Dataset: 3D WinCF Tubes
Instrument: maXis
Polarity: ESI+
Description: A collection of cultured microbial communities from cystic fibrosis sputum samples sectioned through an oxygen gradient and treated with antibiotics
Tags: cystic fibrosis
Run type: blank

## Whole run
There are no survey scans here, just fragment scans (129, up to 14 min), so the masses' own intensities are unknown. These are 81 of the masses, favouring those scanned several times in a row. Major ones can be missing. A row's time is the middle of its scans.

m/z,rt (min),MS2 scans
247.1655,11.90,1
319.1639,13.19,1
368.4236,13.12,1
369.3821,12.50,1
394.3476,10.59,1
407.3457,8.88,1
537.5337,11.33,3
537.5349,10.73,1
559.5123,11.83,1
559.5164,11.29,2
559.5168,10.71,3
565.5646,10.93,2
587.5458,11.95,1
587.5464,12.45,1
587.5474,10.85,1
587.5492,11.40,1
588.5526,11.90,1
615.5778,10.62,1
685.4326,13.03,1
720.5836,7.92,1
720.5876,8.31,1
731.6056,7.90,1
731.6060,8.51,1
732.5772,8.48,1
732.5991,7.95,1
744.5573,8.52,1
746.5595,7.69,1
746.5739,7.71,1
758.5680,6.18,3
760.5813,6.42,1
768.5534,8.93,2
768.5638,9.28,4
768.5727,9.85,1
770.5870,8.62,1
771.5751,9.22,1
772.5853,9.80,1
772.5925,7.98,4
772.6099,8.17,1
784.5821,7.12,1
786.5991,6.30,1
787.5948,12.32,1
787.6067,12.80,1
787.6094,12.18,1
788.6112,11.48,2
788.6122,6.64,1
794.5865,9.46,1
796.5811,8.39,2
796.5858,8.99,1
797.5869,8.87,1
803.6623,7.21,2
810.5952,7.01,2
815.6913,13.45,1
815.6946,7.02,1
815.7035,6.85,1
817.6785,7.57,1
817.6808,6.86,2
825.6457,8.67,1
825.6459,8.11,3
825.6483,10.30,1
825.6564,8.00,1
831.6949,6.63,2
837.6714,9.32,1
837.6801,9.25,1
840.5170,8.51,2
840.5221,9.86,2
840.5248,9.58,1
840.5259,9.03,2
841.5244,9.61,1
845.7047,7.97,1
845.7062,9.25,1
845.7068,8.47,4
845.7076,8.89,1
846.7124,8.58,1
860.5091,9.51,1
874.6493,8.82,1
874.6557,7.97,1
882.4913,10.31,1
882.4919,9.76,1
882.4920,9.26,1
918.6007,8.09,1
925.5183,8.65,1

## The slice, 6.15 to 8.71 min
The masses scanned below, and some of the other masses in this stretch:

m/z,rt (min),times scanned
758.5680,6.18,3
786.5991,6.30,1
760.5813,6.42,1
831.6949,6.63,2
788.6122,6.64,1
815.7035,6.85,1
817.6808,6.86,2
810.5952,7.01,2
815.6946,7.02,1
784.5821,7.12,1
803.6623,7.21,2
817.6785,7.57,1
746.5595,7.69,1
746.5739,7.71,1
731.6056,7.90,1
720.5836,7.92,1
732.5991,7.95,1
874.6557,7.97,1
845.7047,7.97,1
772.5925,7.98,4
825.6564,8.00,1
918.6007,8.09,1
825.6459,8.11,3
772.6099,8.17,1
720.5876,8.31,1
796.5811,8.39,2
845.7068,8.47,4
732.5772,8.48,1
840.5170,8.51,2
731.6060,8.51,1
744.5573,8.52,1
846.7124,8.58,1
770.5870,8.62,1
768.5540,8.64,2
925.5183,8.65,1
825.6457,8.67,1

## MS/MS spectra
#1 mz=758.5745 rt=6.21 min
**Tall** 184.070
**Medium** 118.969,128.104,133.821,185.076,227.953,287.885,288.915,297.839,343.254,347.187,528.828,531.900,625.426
The ion is C42H81NO8P+. A better scan would help confirm this.

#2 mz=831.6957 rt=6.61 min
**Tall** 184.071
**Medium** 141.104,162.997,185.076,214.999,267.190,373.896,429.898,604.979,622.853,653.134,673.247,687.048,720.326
Tentative composition C47H96N2O7P+.

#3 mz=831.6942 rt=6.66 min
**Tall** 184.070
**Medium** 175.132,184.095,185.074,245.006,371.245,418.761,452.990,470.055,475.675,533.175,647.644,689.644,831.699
Tentative composition C47H96N2O7P+.

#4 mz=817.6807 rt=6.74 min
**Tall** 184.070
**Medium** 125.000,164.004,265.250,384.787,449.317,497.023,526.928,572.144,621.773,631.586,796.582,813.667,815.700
Tentative composition C46H94N2O7P+.

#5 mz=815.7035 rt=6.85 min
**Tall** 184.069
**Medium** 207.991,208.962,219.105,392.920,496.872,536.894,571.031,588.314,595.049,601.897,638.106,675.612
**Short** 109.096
Tentative composition C47H96N2O6P+.

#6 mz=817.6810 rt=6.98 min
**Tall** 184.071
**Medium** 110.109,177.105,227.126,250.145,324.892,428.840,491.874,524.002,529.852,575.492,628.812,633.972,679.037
Tentative composition C46H94N2O7P+.

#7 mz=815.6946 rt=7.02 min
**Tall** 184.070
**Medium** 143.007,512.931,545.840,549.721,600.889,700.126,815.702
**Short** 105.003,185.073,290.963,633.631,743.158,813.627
Tentative composition C47H96N2O6P+.

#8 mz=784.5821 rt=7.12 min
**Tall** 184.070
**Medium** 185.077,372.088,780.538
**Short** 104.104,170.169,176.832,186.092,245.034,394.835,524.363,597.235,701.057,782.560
The ion is C44H83NO8P+.

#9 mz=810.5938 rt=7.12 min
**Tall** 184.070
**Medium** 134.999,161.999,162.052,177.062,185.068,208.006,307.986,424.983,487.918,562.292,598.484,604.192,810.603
Tentative composition C46H85NO8P+. A better scan would help confirm this.

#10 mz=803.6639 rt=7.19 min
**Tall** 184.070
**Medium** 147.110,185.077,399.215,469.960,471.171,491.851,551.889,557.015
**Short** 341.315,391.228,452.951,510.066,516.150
Tentative composition C45H92N2O7P+.

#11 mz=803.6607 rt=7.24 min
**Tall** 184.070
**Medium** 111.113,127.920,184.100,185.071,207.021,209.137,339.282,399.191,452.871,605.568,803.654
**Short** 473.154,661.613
Tentative composition C45H92N2O7P+. A better scan would help confirm this.

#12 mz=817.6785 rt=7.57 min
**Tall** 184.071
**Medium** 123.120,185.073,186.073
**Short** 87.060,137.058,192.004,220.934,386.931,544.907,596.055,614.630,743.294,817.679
Probably PC O-38:2, C46H90NO7P, as [M+NH4]+. Confidence 0.74.
Peaks: 192.004 C5H7NO5P+; 817.679 precursor

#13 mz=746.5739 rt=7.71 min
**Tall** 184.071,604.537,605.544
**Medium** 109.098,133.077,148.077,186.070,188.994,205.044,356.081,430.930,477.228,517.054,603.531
A weak lead: PE 36:1, C41H80NO8P, [M+H]+. Confidence 0.57.
Peaks: 148.077 C9H10NO+; 188.994 C6H6O5P+; 603.531 C39H71O4+; 604.537 C35H75NO4P+

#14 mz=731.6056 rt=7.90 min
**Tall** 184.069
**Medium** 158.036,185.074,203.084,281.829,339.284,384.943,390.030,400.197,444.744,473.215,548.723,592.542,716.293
Tentative composition C41H84N2O6P+.

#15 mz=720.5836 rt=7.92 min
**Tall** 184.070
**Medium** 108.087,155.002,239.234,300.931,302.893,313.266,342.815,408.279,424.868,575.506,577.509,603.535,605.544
Tentative composition C40H83NO7P+. A better scan would help confirm this.

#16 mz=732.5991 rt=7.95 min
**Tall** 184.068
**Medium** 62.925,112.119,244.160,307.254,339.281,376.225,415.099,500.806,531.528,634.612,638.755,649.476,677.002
Tentative composition C40H83N3O6P+.

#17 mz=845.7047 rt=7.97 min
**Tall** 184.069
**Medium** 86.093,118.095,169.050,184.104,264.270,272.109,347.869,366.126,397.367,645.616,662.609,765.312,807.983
Tentative composition C48H98N2O7P+. A better scan would help confirm this.

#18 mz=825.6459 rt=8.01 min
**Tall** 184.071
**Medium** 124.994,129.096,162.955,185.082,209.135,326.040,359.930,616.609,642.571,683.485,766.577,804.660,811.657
Tentative composition C47H90N2O7P+.
Peaks: 162.955 C2N2O5P+; 766.577 C44H81NO7P+

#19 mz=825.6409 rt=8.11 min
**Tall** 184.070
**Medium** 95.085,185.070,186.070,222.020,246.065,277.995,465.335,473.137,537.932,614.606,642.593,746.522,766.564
Tentative composition C47H90N2O7P+. A better scan would help confirm this.

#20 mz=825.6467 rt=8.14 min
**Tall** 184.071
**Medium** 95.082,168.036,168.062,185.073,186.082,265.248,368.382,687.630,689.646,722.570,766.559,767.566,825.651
Tentative composition C47H90N2O7P+.
Peaks: 767.566 C43H80N2O7P+; 825.651 precursor

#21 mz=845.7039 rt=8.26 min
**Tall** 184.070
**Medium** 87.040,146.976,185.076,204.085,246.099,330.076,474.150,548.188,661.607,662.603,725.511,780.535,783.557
Tentative composition C48H98N2O7P+. A better scan would help confirm this.

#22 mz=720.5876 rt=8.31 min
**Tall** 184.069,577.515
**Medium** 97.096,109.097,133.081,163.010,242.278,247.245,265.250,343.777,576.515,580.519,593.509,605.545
Tentative composition C40H83NO7P+. A better scan would help confirm this.

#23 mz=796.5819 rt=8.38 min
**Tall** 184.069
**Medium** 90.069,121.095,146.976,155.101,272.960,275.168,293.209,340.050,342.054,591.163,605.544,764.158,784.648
Tentative composition C45H83NO8P+.

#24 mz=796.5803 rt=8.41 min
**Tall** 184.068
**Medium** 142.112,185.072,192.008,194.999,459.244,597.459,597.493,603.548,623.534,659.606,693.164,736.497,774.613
Tentative composition C45H83NO8P+. A better scan would help confirm this.

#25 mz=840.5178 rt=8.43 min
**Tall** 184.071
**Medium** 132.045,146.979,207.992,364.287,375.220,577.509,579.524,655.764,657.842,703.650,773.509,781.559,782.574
A weak lead: PC 40:10;O2, C48H76NO10P, [M+H-H2O]+.

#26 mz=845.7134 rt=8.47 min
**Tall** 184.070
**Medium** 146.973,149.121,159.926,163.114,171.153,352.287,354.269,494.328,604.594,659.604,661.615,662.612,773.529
Tentative composition C48H98N2O7P+.

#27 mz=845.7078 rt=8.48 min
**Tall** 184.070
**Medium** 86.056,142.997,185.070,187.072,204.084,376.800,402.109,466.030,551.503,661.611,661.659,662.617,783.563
Tentative composition C48H98N2O7P+.

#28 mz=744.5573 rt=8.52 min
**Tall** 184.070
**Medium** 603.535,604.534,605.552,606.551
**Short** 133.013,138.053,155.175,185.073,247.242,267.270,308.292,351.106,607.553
Tentative composition C41H79NO8P+.

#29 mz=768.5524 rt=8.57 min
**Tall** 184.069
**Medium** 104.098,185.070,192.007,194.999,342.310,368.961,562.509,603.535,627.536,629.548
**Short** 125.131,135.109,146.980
Tentative composition C43H79NO8P+.

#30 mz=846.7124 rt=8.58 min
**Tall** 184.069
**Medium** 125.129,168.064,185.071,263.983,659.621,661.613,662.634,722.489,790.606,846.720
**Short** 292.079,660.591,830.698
Tentative composition C48H98N2O7P+. The selected precursor is its M+1 isotope peak.

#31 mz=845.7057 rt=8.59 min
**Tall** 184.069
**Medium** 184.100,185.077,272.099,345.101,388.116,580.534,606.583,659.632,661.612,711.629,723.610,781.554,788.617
Tentative composition C48H98N2O7P+. A better scan would help confirm this.

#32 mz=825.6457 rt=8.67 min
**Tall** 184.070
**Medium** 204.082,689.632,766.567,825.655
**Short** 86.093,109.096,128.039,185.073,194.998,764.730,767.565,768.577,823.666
Tentative composition C47H90N2O7P+.

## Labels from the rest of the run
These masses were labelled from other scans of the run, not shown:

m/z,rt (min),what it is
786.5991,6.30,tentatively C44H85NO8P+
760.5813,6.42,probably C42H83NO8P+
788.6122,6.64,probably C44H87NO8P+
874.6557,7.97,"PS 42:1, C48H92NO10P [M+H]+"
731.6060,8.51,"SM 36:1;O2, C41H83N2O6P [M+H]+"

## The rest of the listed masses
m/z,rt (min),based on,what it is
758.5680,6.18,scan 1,probably C42H81NO8P+
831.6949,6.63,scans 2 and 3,tentatively C47H96N2O7P+
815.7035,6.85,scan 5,tentatively C47H96N2O6P+
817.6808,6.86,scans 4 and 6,tentatively C46H94N2O7P+
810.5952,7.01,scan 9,tentatively C46H85NO8P+
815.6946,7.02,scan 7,tentatively C47H96N2O6P+
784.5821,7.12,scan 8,probably C44H83NO8P+
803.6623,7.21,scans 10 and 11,tentatively C45H92N2O7P+
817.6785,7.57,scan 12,"likely PC O-38:2, C46H90NO7P [M+NH4]+"
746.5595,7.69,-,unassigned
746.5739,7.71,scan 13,"tentatively PE 36:1, C41H80NO8P [M+H]+"
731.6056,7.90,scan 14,tentatively C41H84N2O6P+
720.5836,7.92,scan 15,tentatively C40H83NO7P+
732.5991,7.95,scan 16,tentatively C40H83N3O6P+
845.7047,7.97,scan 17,tentatively C48H98N2O7P+
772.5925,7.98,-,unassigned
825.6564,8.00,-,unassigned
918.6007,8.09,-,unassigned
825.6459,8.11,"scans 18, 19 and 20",tentatively C47H90N2O7P+
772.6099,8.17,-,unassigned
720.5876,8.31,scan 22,tentatively C40H83NO7P+
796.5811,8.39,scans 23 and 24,tentatively C45H83NO8P+
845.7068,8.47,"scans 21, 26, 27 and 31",tentatively C48H98N2O7P+
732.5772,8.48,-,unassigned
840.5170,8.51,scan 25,"tentatively PC 40:10;O2, C48H76NO10P [M+H-H2O]+"
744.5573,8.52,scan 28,tentatively C41H79NO8P+
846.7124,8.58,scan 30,perhaps an isotope peak of C48H98N2O7P+
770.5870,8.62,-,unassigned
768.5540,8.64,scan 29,tentatively C43H79NO8P+
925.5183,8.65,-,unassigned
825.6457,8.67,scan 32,tentatively C47H90N2O7P+